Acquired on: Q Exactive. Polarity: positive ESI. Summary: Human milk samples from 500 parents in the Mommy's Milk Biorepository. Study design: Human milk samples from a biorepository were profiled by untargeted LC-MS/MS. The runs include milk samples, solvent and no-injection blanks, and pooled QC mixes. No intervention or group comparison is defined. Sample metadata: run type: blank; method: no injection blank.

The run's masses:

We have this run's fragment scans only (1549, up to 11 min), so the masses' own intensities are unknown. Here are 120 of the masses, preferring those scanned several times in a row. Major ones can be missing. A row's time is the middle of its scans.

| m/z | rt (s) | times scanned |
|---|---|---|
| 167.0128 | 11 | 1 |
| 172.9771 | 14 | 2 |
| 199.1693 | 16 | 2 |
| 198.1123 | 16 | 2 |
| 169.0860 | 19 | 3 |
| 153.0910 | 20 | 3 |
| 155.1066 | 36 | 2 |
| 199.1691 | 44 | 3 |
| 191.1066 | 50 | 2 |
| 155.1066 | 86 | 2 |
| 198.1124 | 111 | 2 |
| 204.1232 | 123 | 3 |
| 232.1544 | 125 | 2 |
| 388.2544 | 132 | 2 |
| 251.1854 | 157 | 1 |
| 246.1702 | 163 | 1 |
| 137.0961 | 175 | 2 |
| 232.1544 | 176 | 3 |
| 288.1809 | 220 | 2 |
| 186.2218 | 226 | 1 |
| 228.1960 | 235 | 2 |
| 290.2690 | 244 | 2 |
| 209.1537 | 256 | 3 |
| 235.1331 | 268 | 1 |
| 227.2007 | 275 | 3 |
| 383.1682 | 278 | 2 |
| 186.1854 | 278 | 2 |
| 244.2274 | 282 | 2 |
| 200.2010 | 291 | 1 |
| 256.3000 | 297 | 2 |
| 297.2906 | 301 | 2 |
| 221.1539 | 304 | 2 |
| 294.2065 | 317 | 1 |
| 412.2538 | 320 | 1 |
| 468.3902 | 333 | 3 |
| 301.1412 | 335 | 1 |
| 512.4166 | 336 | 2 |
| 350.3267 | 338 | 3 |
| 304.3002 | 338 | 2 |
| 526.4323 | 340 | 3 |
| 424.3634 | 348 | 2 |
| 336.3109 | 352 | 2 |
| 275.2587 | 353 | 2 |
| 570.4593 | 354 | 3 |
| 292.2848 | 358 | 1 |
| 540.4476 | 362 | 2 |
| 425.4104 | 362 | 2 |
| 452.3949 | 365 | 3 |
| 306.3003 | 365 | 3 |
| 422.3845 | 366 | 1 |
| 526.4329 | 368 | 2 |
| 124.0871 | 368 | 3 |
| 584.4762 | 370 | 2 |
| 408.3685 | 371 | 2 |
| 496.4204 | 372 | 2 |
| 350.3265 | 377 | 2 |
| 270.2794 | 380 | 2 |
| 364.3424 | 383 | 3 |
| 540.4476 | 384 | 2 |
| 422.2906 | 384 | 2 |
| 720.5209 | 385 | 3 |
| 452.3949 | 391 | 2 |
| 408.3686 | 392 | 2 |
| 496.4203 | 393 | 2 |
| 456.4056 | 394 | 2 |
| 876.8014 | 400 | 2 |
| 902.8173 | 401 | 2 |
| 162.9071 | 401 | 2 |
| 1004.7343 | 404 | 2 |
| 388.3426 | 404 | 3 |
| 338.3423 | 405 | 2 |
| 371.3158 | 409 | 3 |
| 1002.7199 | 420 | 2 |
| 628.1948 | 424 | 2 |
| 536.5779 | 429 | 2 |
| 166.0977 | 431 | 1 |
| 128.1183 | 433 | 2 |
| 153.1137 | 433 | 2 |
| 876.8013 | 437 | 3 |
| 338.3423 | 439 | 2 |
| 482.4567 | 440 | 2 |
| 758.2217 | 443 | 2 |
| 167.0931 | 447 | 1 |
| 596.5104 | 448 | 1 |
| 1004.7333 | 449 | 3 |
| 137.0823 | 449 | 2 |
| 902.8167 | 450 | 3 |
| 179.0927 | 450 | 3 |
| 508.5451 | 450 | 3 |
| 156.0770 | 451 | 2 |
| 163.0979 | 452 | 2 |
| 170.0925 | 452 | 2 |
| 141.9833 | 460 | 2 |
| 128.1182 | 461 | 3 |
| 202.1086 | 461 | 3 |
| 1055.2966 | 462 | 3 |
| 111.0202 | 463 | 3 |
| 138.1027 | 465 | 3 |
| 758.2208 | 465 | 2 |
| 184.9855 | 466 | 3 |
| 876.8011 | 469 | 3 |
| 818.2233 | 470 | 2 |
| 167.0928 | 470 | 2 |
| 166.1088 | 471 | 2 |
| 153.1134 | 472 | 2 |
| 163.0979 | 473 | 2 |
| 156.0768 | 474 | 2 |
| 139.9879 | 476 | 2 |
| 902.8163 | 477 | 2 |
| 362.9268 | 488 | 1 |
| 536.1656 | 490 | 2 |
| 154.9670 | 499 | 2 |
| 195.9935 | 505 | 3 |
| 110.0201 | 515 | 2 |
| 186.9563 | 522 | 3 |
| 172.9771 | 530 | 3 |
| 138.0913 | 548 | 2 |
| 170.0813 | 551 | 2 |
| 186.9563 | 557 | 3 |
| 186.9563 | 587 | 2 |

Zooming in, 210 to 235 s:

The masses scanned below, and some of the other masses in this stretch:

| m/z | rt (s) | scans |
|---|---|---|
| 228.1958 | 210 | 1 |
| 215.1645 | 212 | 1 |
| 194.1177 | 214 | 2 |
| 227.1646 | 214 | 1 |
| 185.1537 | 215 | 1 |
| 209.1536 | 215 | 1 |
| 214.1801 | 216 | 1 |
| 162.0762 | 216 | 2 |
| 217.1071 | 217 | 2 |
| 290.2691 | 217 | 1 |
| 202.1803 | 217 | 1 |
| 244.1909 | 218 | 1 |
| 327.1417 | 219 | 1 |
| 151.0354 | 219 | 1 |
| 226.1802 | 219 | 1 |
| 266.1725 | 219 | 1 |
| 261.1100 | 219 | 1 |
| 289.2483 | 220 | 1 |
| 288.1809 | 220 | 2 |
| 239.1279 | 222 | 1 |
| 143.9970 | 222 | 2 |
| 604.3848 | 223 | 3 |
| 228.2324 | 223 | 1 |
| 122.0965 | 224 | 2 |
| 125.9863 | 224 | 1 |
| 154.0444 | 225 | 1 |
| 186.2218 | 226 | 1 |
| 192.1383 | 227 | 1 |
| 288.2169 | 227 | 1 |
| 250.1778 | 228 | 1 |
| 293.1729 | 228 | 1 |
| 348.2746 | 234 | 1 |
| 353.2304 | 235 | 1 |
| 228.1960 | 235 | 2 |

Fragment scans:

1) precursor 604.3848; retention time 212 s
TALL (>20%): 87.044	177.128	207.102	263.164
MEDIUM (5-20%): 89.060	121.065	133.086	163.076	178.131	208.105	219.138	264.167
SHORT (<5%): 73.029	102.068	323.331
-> Likely Cc1cc(CCC(=O)OCCOCCOCCOC(=O)CCc2cc(C)c(O)c(C(C)(C)C)c2)cc(C(C)(C)C)c1O (C34H50O8, [M+NH4]+). Confidence 0.85. Class: Benzene and substituted derivatives.
Annotated peaks: m/z 87.044 C4H7O2+ | m/z 121.065 C8H9O+ | m/z 163.076 C10H11O2+ | m/z 177.128 C12H17O+ (piece *Cc1cc(C)c(O)c(C(C)(C)C)c1) | m/z 207.102 C12H15O3+ | m/z 219.138 C14H19O2+ (piece *C(=O)CCc1cc(C)c(O)c(C(C)(C)C)c1) | m/z 263.164 C16H23O3+ (piece *CCOC(=O)CCc1cc(C)c(O)c(C(C)(C)C)c1)
Chance of each structure for C34H50O8 [M+NH4]+: Cc1cc(CCC(=O)OCCOCCOCCOC(=O)CCc2cc(C)c(O)c(C(C)(C)C)c2)cc(C(C)(C)C)c1O (85%) | other (15%)

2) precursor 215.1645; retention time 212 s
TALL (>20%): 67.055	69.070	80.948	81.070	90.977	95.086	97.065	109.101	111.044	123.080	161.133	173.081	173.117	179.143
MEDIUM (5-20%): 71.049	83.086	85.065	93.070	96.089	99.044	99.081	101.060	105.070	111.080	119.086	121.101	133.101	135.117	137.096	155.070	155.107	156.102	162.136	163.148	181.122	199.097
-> C12H23O3+; most likely C12H22O3 as [M+H]+. No structure assigned. Confidence 0.82.
Annotated peaks: m/z 67.055 C5H7+ | m/z 69.070 C5H9+ | m/z 71.049 C4H7O+ | m/z 81.070 C6H9+ | m/z 83.086 C6H11+ | m/z 85.065 C5H9O+ | m/z 93.070 C7H9+ | m/z 95.086 C7H11+ | m/z 97.065 C6H9O+ | m/z 99.044 C5H7O2+ | m/z 99.081 C6H11O+ | m/z 101.060 C5H9O2+ | m/z 105.070 C8H9+ | m/z 109.101 C8H13+ | m/z 111.044 C6H7O2+ | m/z 111.080 C7H11O+ | m/z 119.086 C9H11+ | m/z 121.101 C9H13+ | m/z 133.101 C10H13+ | m/z 135.117 C10H15+ | m/z 137.096 C9H13O+ | m/z 155.107 C9H15O2+ (loss of C3H8O) | m/z 161.133 C12H17+ (loss of 3 H2O) | m/z 173.117 C9H17O3+ (loss of C3H6) | m/z 179.143 C12H19O+ (loss of 2 H2O) | m/z 181.122 C11H17O2+

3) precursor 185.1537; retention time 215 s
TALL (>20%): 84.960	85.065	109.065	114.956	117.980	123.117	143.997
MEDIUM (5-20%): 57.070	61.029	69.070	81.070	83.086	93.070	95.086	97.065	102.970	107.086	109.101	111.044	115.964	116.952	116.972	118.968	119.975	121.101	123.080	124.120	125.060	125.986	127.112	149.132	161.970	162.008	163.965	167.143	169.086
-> C11H21O2+; most likely C11H20O2 as [M+H]+. No structure assigned. Much of the strong signal is not assigned to this ion.

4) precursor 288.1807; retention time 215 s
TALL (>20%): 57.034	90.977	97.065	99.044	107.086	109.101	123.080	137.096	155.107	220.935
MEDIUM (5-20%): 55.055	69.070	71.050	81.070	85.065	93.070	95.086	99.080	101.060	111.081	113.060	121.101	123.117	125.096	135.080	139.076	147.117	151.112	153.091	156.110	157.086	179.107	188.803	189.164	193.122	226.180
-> Best ion formula, uncertain: C14H26NO5+. Confidence 0.84.
Annotated peaks: m/z 55.055 C4H7+ | m/z 57.034 C3H5O+ | m/z 69.070 C5H9+ | m/z 71.050 C4H7O+ | m/z 81.070 C6H9+ | m/z 85.065 C5H9O+ | m/z 93.070 C7H9+ | m/z 95.086 C7H11+ | m/z 97.065 C6H9O+ | m/z 99.044 C5H7O2+ | m/z 99.080 C6H11O+ | m/z 101.060 C5H9O2+ | m/z 107.086 C8H11+ | m/z 109.101 C8H13+ | m/z 111.081 C7H11O+ | m/z 113.060 C6H9O2+ | m/z 121.101 C9H13+ | m/z 123.080 C8H11O+ | m/z 123.117 C9H15+ | m/z 125.096 C8H13O+ | m/z 135.080 C9H11O+ | m/z 137.096 C9H13O+ | m/z 139.076 C8H11O2+ | m/z 147.117 C11H15+ | m/z 151.112 C10H15O+ | m/z 153.091 C9H13O2+ | m/z 155.107 C9H15O2+ | m/z 157.086 C8H13O3+ | m/z 179.107 C11H15O2+ | m/z 193.122 C12H17O2+ | m/z 226.180 C13H24NO2+ (loss of CH2O3)
Chance of each structure for C14H22O5 [M+NH4]+: CC(=O)OCC=C(C)C1OC(=O)C(C)(C)C(O)C1C (10%) | CC(=O)OC1CCC2(C)OC(=O)CCC2OC1(C)C (6%) | other (84%)

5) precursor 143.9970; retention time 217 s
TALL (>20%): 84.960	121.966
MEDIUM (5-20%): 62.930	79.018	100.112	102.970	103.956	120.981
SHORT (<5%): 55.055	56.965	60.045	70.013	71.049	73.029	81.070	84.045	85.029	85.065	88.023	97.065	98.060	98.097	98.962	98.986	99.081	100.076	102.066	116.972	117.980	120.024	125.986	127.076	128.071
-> Likely inorganic or metal-containing ion. Confidence 0.80.

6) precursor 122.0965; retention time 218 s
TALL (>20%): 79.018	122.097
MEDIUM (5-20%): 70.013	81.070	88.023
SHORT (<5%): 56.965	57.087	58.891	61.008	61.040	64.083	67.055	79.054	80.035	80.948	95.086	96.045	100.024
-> Best ion formula, uncertain: C8H12N+. This ion alone may not settle the call.

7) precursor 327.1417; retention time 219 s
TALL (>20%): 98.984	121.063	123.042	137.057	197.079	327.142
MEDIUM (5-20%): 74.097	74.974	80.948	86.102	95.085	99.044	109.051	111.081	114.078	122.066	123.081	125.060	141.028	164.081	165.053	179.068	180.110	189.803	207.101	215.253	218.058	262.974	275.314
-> Best ion formula, uncertain: C14H24NaO7+. Confidence 0.57.
Annotated peaks: m/z 95.085 C7H11+ | m/z 99.044 C5H7O2+ | m/z 111.081 C7H11O+ | m/z 121.063 C6H10NaO+ | m/z 123.042 C5H8NaO2+ | m/z 123.081 C8H11O+ | m/z 125.060 C7H9O2+ | m/z 137.057 C6H10NaO2+ | m/z 165.053 C7H10NaO3+ | m/z 179.068 C8H12NaO3+ | m/z 197.079 C8H14NaO4+ | m/z 207.101 C12H15O3+ | m/z 327.142 C14H24NaO7+ precursor

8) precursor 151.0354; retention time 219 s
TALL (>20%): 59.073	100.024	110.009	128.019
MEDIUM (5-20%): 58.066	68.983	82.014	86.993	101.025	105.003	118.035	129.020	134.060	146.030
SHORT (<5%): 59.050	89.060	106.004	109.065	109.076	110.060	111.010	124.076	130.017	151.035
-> Reads as magnesium adduct ion (MgC5H7N2O2+). This scan alone may not settle the call. Confidence 0.77.

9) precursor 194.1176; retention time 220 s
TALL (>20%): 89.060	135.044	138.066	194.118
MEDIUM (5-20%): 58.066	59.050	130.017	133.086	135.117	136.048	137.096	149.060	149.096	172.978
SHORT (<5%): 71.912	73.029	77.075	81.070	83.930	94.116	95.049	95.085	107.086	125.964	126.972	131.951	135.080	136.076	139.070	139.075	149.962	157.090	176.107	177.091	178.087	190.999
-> Composition C11H16NO2+; not identified further. Confidence 0.99.
Annotated peaks: m/z 58.066 C3H8N+ | m/z 59.050 C3H7O+ | m/z 73.029 C3H5O2+ | m/z 81.070 C6H9+ | m/z 95.049 C6H7O+ (loss of C5H9NO) | m/z 95.085 C7H11+ (loss of C4H5NO2) | m/z 107.086 C8H11+ (loss of C3H5NO2) | m/z 135.044 C8H7O2+ (loss of C3H9N) | m/z 135.080 C9H11O+ (loss of C2H5NO) | m/z 135.117 C10H15+ (loss of CHNO2) | m/z 136.076 C8H10NO+ (loss of C3H6O) | m/z 137.096 C9H13O+ (loss of C2H3NO) | m/z 139.075 C8H11O2+ (loss of C3H5N) | m/z 149.060 C9H9O2+ (loss of C2H7N) | m/z 149.096 C10H13O+ (loss of CH3NO) | m/z 176.107 C11H14NO+ (loss of H2O) | m/z 177.091 C11H13O2+ (loss of NH3) | m/z 178.087 C10H12NO2+ (loss of CH4) | m/z 194.118 C11H16NO2+ precursor
Chance of each structure: (3-carboxyphenyl)methyl-trimethylazanium, C[N+](C)(C)Cc1cccc(C(=O)O)c1 as [M]+ (22%) | (4-carboxyphenyl)methyl-trimethylazanium, C[N+](C)(C)Cc1ccc(C(=O)O)cc1 as [M]+ (17%) | 1,3-Benzodioxolylbutanamine, CCC(N)Cc1ccc2c(c1)OCO2 as [M+H]+ (11%) | C[N+](C)(C)CC(=O)c1ccc(O)cc1 as [M]+ (in silico) (3%) | other (47%)

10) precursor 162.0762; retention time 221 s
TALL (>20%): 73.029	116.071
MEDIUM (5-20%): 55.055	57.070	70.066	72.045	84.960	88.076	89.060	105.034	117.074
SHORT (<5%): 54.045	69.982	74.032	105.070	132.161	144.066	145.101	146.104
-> C6H12NO4+; most likely C6H11NO4 as [M+H]+. No structure assigned. Confidence 0.86.
Annotated peaks: m/z 55.055 C4H7+ | m/z 57.070 C4H9+ | m/z 70.066 C4H8N+ (loss of C2H4O4) | m/z 72.045 C3H6NO+ (loss of C3H6O3) | m/z 73.029 C3H5O2+ (loss of C3H7NO2) | m/z 88.076 C4H10NO+ (loss of C2H2O3) | m/z 89.060 C4H9O2+ (loss of C2H3NO2) | m/z 116.071 C5H10NO2+ (loss of CH2O2) | m/z 144.066 C6H10NO3+ (loss of H2O)

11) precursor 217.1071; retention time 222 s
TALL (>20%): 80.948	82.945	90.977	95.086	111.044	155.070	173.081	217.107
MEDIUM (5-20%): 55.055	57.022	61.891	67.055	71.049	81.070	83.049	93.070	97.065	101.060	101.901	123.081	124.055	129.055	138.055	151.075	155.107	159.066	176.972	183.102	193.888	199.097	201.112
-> Best ion formula, uncertain: C10H17O5+. The call may need more than this one scan.

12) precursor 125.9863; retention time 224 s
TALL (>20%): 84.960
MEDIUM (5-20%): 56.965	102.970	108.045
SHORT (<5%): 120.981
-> Reads as calcium adduct ion (CaC3H4NO2+). Confidence 0.65.

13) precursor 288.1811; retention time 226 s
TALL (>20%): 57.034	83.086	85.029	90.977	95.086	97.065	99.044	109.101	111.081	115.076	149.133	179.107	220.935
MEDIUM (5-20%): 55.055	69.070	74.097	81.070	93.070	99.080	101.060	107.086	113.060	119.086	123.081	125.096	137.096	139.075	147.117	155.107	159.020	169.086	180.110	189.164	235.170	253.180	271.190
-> Best ion formula, uncertain: C14H26NO5+. Confidence 0.61.
Annotated peaks: m/z 55.055 C4H7+ | m/z 57.034 C3H5O+ | m/z 69.070 C5H9+ | m/z 81.070 C6H9+ | m/z 83.086 C6H11+ | m/z 85.029 C4H5O2+ | m/z 93.070 C7H9+ | m/z 95.086 C7H11+ | m/z 97.065 C6H9O+ | m/z 99.044 C5H7O2+ | m/z 99.080 C6H11O+ | m/z 101.060 C5H9O2+ | m/z 107.086 C8H11+ | m/z 109.101 C8H13+ | m/z 111.081 C7H11O+ | m/z 113.060 C6H9O2+ | m/z 115.076 C6H11O2+ | m/z 119.086 C9H11+ | m/z 123.081 C8H11O+ | m/z 125.096 C8H13O+ | m/z 137.096 C9H13O+ | m/z 139.075 C8H11O2+ | m/z 147.117 C11H15+ | m/z 149.133 C11H17+ | m/z 155.107 C9H15O2+ | m/z 169.086 C9H13O3+ | m/z 179.107 C11H15O2+

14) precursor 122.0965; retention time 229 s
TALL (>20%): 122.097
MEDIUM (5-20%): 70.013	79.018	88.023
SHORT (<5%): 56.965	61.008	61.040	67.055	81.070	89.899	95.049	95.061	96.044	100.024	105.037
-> Best ion formula, uncertain: C8H12N+. This ion alone may not settle the call.

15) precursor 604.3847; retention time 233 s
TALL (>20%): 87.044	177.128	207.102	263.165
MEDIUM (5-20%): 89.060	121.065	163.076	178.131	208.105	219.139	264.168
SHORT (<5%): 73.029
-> Likely Cc1cc(CCC(=O)OCCOCCOCCOC(=O)CCc2cc(C)c(O)c(C(C)(C)C)c2)cc(C(C)(C)C)c1O (C34H50O8, [M+NH4]+). Confidence 0.85. Class: Benzene and substituted derivatives.
Annotated peaks: m/z 87.044 C4H7O2+ | m/z 121.065 C8H9O+ | m/z 163.076 C10H11O2+ | m/z 177.128 C12H17O+ (piece *Cc1cc(C)c(O)c(C(C)(C)C)c1) | m/z 207.102 C12H15O3+ | m/z 219.139 C14H19O2+ (piece *C(=O)CCc1cc(C)c(O)c(C(C)(C)C)c1) | m/z 263.165 C16H23O3+ (piece *CCOC(=O)CCc1cc(C)c(O)c(C(C)(C)C)c1)
Chance of each structure for C34H50O8 [M+NH4]+: Cc1cc(CCC(=O)OCCOCCOCCOC(=O)CCc2cc(C)c(O)c(C(C)(C)C)c2)cc(C(C)(C)C)c1O (85%) | other (15%)

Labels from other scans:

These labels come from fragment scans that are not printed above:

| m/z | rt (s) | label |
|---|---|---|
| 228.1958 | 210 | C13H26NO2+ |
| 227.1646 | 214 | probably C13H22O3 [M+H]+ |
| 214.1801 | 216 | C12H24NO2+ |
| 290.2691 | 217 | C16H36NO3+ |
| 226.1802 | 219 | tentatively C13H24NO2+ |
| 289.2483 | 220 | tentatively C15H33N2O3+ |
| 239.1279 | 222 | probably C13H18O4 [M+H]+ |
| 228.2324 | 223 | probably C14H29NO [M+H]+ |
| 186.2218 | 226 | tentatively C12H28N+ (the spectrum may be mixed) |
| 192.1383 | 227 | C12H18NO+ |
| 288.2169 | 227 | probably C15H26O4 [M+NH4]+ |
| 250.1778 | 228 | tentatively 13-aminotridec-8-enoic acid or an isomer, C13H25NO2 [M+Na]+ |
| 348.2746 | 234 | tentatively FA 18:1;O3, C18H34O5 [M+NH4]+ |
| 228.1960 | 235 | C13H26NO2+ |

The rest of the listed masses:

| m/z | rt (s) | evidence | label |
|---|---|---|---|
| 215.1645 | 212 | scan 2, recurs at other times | probably C12H22O3 [M+H]+ (perhaps background, or a peak's tail) |
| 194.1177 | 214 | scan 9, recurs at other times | C11H16NO2+ (perhaps background, or a peak's tail) |
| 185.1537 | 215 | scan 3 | probably C11H20O2 [M+H]+ (the spectrum may be mixed) |
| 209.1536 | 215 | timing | probably [M+H-H2O]+ of the molecule that gives 227.1646 (C13H22O3) |
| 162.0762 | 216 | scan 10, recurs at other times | probably C6H11NO4 [M+H]+ (perhaps background, or a peak's tail) |
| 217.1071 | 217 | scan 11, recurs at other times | tentatively C10H17O5+ (perhaps background, or a peak's tail) |
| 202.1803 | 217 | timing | probably [M+NH4]+ of the molecule that gives 185.1537 (C11H20O2) |
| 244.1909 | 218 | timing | probably [M+NH4]+ of the molecule that gives 227.1646 (C13H22O3) |
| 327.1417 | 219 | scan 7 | tentatively C14H24NaO7+ |
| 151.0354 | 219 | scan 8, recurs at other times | probably a magnesium adduct ion (perhaps background, or a peak's tail) |
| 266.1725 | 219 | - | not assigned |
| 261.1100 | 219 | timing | probably [M+Na]+ of the molecule that gives 239.1279 (C13H18O4) |
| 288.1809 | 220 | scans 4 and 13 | tentatively C14H26NO5+ |
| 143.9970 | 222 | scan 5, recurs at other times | probably an inorganic or metal-containing ion (perhaps background, or a peak's tail) |
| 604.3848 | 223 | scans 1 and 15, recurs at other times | likely Cc1cc(CCC(=O)OCCOCCOCCOC(=O)CCc2cc(C)c(O)c(C(C)(C)C)c2)cc(C(C)(C)C)c1O, C34H50O8 [M+NH4]+, usually a lab contaminant (perhaps background, or a peak's tail) |
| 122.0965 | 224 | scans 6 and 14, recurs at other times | tentatively C8H12N+ (perhaps background, or a peak's tail) |
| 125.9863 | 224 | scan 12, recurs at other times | probably a calcium adduct ion (perhaps background, or a peak's tail) |
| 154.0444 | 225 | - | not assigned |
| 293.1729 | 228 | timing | probably [M+Na]+ of the molecule that gives 288.2169 (C15H26O4) |
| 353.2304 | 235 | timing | probably [M+Na]+ of the molecule that gives 348.2746 (tentatively FA 18:1;O3) |

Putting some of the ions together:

- At 214 s, 3 masses probably come from one molecule, C13H22O3: 227.1646 [M+H]+, 244.1909 [M+NH4]+ and 209.1536 [M+H-H2O]+.
- At 215 s, 2 masses probably come from one molecule, C11H20O2: 185.1537 [M+H]+ and 202.1803 [M+NH4]+.
- At 222 s, 2 masses probably come from one molecule, C13H18O4: 239.1279 [M+H]+ and 261.1100 [M+Na]+.
- At 227 s, 2 masses probably come from one molecule, C15H26O4: 288.2169 [M+NH4]+ and 293.1729 [M+Na]+.
- At 234 s, 2 masses probably come from one molecule, tentatively FA 18:1;O3 (C18H34O5): 348.2746 [M+NH4]+ and 353.2304 [M+Na]+.